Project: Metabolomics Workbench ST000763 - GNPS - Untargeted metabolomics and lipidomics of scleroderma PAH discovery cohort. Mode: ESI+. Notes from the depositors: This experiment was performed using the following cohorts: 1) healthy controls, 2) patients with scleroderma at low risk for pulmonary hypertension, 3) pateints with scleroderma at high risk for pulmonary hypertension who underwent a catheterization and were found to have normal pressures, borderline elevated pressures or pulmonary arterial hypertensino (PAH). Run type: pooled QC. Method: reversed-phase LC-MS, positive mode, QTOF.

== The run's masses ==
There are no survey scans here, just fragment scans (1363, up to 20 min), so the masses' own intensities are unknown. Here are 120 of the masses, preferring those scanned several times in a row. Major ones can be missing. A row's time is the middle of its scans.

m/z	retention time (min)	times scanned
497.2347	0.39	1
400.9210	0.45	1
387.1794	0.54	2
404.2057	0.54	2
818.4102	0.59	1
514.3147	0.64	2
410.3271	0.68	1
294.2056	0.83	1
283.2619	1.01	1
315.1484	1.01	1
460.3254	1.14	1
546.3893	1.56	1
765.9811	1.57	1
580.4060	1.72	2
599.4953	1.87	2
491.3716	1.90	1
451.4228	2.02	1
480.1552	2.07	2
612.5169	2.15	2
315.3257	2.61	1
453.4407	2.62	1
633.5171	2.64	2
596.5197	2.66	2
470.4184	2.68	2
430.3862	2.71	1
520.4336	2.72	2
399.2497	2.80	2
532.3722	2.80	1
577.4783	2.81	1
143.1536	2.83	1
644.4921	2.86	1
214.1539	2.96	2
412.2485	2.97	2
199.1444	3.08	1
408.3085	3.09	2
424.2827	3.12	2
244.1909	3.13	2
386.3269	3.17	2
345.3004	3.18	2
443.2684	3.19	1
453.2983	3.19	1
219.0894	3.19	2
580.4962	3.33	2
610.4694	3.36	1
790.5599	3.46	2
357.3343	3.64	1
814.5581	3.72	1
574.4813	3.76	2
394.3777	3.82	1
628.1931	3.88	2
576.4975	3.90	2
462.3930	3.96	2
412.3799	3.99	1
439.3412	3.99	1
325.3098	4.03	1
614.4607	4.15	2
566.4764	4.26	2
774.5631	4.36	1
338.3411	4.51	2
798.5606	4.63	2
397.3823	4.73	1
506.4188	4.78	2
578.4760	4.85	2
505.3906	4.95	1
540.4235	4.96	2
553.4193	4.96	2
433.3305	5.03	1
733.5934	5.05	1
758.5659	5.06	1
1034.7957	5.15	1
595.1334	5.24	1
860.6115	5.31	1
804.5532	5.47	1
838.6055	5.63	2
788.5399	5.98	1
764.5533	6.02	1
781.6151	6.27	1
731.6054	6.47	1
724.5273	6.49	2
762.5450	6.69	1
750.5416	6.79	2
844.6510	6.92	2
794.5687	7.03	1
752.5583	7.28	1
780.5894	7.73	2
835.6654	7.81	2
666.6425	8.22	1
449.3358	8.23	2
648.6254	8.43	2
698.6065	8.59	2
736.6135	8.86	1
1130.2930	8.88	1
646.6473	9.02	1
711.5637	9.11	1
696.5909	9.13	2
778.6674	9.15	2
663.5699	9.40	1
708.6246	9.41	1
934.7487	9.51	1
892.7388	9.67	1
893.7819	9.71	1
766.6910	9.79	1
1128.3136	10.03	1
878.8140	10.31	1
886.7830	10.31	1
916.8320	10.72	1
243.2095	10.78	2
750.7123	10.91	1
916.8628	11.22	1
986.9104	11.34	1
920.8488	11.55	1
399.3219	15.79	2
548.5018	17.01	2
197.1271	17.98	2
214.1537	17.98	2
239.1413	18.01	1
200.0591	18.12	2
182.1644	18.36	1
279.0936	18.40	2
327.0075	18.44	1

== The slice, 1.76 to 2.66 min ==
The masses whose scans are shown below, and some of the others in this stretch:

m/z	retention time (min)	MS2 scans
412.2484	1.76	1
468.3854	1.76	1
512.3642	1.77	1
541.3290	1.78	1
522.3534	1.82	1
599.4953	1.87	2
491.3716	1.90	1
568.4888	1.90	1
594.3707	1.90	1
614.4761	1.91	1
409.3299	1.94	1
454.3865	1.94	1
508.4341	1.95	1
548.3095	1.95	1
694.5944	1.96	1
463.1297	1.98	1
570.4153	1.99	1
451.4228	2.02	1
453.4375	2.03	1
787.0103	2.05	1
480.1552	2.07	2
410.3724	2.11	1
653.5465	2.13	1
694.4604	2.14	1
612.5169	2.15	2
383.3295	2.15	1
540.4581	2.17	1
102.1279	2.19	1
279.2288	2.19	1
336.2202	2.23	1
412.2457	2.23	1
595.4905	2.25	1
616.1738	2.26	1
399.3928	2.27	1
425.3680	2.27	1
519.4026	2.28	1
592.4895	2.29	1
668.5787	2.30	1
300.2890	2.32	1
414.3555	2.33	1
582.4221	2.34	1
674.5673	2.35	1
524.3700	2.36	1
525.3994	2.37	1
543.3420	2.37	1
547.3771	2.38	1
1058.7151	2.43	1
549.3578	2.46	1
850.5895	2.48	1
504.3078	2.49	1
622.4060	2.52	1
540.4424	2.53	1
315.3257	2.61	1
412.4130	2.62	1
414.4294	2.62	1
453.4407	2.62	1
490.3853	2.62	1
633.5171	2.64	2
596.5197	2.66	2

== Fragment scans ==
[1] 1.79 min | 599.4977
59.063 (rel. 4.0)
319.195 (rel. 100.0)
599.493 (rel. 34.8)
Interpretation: Ion formula probably C34H67N2O6+. Another ion of the same compound would help confirm this.

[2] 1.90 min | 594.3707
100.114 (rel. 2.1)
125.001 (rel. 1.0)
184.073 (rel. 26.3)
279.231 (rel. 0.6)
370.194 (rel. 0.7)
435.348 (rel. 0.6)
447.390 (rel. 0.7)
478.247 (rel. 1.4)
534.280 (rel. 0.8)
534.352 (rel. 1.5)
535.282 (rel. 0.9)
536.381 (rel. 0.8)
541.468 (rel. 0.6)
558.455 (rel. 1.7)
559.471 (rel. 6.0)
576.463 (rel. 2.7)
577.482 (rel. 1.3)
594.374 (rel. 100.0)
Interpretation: Tentatively the lipid PC 21:1;O (C29H56NO9P, [M+H]+). Estimated probability 0.54.
Assigned peaks:
594.374: C29H57NO9P+ (precursor)
184.073: C5H15NO4P+

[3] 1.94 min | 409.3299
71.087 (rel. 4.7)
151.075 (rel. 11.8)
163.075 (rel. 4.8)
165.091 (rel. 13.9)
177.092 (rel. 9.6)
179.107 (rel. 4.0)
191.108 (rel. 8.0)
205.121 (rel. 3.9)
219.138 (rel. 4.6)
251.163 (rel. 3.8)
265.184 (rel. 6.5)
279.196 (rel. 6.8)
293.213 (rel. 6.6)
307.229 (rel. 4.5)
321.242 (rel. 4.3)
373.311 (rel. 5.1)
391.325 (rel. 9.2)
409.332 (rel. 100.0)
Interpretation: Ion formula probably C25H45O4+. A better scan would help confirm this. Estimated probability 0.76.
Assigned peaks:
409.332: C25H45O4+ (precursor)
373.311: C25H41O2+ loss of 2 H2O
321.242: C20H33O3+ loss of C5H12O
307.229: C19H31O3+
293.213: C18H29O3+
279.196: C17H27O3+
251.163: C15H23O3+
219.138: C14H19O2+
205.121: C13H17O2+
191.108: C12H15O2+
179.107: C11H15O2+
177.092: C11H13O2+
165.091: C10H13O2+
163.075: C10H11O2+
151.075: C9H11O2+

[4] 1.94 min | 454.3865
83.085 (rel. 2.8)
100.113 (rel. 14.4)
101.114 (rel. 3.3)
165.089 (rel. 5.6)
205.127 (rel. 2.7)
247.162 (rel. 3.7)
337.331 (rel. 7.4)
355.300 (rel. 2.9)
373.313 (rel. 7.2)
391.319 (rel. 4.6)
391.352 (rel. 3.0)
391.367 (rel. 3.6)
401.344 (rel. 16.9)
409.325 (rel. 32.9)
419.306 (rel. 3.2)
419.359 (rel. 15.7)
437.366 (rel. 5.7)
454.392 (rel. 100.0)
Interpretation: By mass alone: 100.113 C6H14N+, 83.085 C6H11+.

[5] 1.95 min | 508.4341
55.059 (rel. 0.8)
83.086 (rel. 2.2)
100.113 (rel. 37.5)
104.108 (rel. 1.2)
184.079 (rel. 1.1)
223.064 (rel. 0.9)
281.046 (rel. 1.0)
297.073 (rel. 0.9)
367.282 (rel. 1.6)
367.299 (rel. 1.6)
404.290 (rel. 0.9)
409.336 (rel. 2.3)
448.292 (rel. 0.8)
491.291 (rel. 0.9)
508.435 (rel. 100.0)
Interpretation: Tentative formulas, best first: C31H58NO4+ 0.54. Assuming C31H58NO4+: assigned ions: 367.282 C22H39O4+, 100.113 C6H14N+, 83.086 C6H11+.

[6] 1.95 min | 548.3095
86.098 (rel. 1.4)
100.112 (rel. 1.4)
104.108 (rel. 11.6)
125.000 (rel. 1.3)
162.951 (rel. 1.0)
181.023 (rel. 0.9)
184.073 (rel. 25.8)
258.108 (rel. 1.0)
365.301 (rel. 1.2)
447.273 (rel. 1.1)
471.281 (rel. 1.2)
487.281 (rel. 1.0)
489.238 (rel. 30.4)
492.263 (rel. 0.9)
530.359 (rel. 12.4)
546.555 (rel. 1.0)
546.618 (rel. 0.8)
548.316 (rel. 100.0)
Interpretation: Losses from the precursor: C3H9N to 489.238. By mass alone: 104.108 C5H14NO+. Possible markers: 104.108 (choline).

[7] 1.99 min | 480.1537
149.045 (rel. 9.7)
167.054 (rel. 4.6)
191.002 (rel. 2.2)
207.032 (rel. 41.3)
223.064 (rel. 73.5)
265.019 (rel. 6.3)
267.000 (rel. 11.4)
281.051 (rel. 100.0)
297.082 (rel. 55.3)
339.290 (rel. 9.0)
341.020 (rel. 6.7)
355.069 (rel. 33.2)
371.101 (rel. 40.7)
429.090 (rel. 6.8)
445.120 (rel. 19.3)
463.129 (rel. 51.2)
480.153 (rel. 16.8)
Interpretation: Losses from the precursor: NH3 to 463.129, H2O + NH3 to 445.120.

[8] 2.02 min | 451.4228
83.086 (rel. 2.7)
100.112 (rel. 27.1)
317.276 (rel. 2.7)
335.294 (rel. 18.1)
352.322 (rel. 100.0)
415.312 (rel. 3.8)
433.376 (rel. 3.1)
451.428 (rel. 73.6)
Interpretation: By mass alone: 100.112 C6H14N+. Tentative formulas, best first: C28H55N2O2+ 0.15.

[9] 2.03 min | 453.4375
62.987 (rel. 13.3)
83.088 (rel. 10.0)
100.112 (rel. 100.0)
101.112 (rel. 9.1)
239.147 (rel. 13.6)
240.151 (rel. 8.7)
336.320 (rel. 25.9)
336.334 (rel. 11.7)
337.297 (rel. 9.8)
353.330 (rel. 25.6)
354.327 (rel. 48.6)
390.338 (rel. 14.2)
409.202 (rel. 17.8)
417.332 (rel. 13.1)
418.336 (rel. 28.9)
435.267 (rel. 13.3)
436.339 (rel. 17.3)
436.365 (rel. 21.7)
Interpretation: By mass alone: 100.112 C6H14N+.

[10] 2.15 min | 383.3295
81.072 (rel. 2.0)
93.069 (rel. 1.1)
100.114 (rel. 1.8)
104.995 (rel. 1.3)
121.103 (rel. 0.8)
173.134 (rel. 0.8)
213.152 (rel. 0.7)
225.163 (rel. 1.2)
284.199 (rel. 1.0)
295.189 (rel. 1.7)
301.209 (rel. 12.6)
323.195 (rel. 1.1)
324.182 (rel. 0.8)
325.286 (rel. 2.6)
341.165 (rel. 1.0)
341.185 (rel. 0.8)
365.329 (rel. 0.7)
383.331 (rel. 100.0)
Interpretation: Ion formula probably C27H43O+. The call may need more than this one scan.

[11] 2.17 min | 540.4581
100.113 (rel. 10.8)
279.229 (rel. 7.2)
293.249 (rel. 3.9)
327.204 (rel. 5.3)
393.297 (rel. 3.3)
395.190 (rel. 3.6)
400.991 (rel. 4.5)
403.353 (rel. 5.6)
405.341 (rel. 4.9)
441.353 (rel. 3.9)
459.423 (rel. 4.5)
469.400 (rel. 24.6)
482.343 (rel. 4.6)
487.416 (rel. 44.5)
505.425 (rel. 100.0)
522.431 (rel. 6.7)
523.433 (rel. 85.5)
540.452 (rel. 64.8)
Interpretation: Losses from the precursor: NH3 to 523.433. By mass alone: 100.113 C6H14N+. Tentative formulas, best first: C32H62NO5+ 0.45.

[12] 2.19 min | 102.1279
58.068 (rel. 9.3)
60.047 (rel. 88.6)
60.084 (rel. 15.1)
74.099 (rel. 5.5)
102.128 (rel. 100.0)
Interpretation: Ion formula probably C6H16N+.

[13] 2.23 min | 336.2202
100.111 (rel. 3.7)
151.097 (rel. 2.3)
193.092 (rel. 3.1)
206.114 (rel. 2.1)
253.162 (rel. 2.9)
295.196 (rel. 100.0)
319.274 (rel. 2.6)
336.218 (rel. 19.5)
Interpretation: Tentative formulas, best first: C16H34NO4S+ 0.35.

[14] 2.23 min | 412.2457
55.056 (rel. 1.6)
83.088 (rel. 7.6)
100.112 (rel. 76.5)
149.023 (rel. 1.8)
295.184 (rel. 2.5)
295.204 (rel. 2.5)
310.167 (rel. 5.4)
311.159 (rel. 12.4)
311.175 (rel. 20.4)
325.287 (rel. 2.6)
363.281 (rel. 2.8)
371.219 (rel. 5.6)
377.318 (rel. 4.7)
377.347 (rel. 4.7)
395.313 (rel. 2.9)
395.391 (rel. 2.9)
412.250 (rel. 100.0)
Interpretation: By mass alone: 100.112 C6H14N+. Tentative formulas, best first: C18H39NO7P+ 0.22.

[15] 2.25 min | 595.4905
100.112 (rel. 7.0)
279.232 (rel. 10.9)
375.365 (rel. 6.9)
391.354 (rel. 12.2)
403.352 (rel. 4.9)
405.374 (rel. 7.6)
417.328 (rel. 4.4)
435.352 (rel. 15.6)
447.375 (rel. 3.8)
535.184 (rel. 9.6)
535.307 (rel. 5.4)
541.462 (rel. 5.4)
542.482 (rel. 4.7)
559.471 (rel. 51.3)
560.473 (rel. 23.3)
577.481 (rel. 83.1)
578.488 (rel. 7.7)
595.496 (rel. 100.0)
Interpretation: Ion formula probably C36H67O6+. A better scan would help confirm this. Estimated probability 0.78.
Assigned peaks:
595.496: C36H67O6+ (precursor)
577.481: C36H65O5+ loss of H2O
559.471: C36H63O4+ loss of 2 H2O
541.462: C36H61O3+ loss of 3 H2O
405.374: C27H49O2+
279.232: C18H31O2+

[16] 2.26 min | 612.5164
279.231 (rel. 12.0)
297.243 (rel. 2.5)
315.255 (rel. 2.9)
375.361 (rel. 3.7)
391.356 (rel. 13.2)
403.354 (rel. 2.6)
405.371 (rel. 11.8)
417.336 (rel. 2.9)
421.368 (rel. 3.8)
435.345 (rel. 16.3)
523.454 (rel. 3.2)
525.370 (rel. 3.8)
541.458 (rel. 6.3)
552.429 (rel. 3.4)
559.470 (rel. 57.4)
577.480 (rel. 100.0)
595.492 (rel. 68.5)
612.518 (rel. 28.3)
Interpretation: C36H70NO6+; most likely C36H66O6 as [M+NH4]+. No structure assigned. Estimated probability 0.86.
Assigned peaks:
612.518: C36H70NO6+ (precursor)
595.492: C36H67O6+ loss of NH3
577.480: C36H65O5+ loss of H2O + NH3
559.470: C36H63O4+ loss of 2 H2O + NH3
405.371: C27H49O2+
391.356: C26H47O2+
279.231: C18H31O2+

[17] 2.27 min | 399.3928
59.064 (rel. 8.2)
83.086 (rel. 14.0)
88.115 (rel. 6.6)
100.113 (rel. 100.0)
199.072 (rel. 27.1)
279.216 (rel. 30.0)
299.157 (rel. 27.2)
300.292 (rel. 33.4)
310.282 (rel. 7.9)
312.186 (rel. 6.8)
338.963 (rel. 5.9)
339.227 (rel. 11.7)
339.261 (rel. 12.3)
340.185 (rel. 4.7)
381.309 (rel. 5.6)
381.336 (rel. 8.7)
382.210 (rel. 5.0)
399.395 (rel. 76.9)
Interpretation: By mass alone: 100.113 C6H14N+, 83.086 C6H11+.

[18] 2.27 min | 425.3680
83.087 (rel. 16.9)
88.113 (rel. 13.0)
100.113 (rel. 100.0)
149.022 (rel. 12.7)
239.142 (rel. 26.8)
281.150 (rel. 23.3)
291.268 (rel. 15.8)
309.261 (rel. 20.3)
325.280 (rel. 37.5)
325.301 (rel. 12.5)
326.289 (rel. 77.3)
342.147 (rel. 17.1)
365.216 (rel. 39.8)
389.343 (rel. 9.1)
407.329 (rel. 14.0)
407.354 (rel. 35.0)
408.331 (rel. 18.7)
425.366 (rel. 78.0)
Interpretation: By mass alone: 100.113 C6H14N+, 88.113 C5H14N+.

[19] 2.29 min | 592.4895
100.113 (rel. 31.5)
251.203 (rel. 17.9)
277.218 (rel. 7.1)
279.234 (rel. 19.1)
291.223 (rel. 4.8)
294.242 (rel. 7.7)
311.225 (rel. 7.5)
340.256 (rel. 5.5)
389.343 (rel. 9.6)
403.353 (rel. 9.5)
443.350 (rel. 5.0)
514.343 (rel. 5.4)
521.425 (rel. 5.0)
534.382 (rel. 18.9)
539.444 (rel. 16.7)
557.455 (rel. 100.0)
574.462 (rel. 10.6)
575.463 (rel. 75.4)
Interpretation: Ion formula probably C36H66NO5+. A better scan would help confirm this. Estimated probability 0.73.
Chance of each structure for C36H65NO5 [M+H]+:
0.15 CC(C(O)C(O)C(O)C(O)C(O)CN)C1CCC2(C)C1CCC1(C)C2CCC2C3(C)CCC(C)C(C)(C)C3CCC21C
0.85 none of these
Assigned peaks:
574.462: C36H62O5+•
557.455: C36H61O4+ loss of H2O + NH3
539.444: C36H59O3+ loss of 2 H2O + NH3
389.343: C26H45O2+
294.242: C18H32NO2+
279.234: C18H31O2+
277.218: C18H29O2+
100.113: C6H14N+

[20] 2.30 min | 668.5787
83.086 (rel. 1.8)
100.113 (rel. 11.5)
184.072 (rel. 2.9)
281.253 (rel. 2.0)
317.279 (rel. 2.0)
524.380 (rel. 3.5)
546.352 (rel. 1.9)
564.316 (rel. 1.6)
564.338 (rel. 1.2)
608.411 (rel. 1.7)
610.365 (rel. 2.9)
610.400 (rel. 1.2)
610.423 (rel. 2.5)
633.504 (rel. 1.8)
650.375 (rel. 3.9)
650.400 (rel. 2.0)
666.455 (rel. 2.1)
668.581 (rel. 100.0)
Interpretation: By mass alone: 100.113 C6H14N+, 83.086 C6H11+.

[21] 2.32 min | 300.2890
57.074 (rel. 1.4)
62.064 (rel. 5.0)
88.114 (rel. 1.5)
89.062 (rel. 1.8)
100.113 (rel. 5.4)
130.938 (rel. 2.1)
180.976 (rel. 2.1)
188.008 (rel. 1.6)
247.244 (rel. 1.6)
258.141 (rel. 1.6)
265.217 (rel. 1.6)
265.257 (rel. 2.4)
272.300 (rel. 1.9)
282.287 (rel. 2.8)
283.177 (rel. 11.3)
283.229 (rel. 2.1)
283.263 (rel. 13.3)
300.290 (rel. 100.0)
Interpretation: Ion formula C18H38NO2+; adduct and structure open.

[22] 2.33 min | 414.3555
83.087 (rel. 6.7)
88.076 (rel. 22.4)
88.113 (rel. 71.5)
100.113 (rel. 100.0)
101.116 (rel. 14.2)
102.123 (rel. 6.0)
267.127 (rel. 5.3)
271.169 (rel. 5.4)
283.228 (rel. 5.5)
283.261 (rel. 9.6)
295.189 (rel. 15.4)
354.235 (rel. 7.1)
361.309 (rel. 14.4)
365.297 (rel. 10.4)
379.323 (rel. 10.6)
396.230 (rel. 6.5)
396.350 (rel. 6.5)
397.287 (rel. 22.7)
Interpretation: Tentative formulas, best first: C24H48NO4+ 0.64. Assuming C24H48NO4+: fragment formulas: 396.350 C24H46NO3+, 379.323 C24H43O3+, 361.309 C24H41O2+, 283.228 C17H31O3+.

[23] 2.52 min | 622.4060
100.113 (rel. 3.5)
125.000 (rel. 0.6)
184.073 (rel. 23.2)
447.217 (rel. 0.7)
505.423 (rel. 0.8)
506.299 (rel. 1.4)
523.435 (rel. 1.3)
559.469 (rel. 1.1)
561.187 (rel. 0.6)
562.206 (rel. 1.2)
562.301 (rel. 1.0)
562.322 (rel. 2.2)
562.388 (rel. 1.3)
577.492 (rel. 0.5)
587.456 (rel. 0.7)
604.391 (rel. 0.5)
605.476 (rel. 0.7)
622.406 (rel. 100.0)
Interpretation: Probably PC 23:1;O, C31H60NO9P, as [M+H]+. Estimated probability 0.76.
Assigned peaks:
622.406: C31H61NO9P+ (precursor)
562.388: C29H57NO7P+ loss of C2H4O2
184.073: C5H15NO4P+
100.113: C6H14N+

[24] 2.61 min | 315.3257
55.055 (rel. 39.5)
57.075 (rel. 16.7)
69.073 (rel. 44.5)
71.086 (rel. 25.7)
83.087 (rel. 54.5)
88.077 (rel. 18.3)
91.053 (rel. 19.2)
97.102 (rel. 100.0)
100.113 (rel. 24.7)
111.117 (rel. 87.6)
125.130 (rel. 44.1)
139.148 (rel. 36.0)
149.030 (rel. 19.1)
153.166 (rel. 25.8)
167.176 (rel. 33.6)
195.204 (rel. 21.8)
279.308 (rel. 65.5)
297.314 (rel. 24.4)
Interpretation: By mass alone: 111.117 C8H15+, 100.113 C6H14N+, 71.086 C5H11+, 55.055 C4H7+.

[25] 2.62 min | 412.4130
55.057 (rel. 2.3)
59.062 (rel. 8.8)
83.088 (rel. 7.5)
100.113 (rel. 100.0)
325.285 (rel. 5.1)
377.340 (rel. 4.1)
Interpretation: Ion formula probably C26H54NO2+. The call may need more than this one scan. Estimated probability 0.74.
Chance of each structure for C26H53NO2 [M+H]+:
0.07 N-(1-hydroxyhexan-2-yl)icosanamide, CCCCCCCCCCCCCCCCCCCC(=O)NC(CO)CCCC
0.03 2-aminoethyl tetracosanoate, CCCCCCCCCCCCCCCCCCCCCCCC(=O)OCCN
0.03 CCCCCCCCCCCCCCCCCCCC(=O)NCCCCCCO (in silico)
0.87 none of these
Assigned peaks:
100.113: C6H14N+

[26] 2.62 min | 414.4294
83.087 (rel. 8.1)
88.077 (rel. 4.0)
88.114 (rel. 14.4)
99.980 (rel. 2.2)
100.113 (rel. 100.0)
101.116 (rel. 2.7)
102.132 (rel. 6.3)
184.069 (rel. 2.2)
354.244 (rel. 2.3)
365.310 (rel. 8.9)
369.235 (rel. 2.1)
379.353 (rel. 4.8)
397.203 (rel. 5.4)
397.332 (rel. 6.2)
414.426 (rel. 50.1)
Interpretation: By mass alone: 100.113 C6H14N+. Tentative formulas, best first: C26H56NO2+ 0.16.

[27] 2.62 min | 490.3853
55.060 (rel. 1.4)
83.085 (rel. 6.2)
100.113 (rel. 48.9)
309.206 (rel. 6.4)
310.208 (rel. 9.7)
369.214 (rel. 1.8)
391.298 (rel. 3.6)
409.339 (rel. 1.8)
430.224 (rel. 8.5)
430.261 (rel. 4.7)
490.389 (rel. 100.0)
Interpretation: Ion formula probably C30H52NO4+. A better scan would help confirm this. Estimated probability 0.78.
Assigned peaks:
490.389: C30H52NO4+ (precursor)
391.298: C28H39O+
309.206: C18H29O4+
100.113: C6H14N+
83.085: C6H11+

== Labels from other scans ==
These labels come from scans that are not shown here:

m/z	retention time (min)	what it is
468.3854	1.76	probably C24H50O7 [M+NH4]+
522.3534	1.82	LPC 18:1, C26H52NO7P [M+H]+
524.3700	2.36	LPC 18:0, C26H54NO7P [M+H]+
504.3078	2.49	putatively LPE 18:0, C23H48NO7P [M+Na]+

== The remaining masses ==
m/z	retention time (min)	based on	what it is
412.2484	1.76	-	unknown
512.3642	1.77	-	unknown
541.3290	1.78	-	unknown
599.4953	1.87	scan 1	tentatively C34H67N2O6+
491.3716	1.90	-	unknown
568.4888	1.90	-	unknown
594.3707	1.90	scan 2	tentatively PC 21:1;O, C29H56NO9P [M+H]+
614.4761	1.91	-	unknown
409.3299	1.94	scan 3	tentatively C25H45O4+
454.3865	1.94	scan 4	unknown
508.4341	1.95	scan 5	unknown
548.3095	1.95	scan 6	unknown
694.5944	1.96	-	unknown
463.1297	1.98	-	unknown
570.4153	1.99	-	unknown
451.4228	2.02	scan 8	unknown
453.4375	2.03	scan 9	unknown
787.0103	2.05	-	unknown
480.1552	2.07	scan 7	unknown
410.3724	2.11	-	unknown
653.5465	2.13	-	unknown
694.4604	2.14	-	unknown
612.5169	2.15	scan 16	probably C36H66O6 [M+NH4]+
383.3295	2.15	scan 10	tentatively C27H43O+
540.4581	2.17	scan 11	unknown
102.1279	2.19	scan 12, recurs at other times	tentatively C6H16N+ (perhaps background, or a peak's tail)
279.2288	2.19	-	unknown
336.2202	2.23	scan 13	unknown
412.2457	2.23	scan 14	unknown
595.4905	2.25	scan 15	tentatively C36H67O6+
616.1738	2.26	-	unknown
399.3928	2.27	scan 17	unknown
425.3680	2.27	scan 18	unknown
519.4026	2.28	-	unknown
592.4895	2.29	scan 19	tentatively C36H66NO5+
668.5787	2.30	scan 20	unknown
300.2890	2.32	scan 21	probably C18H38NO2+
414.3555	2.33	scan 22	unknown
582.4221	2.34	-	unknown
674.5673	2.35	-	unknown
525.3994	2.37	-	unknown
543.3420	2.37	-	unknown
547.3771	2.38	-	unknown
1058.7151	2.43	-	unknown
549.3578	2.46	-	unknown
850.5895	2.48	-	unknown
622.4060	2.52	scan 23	likely PC 23:1;O, C31H60NO9P [M+H]+
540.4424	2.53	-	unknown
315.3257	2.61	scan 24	unknown
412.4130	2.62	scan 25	tentatively C26H54NO2+
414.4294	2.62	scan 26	unknown
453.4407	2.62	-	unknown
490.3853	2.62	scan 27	tentatively C30H52NO4+
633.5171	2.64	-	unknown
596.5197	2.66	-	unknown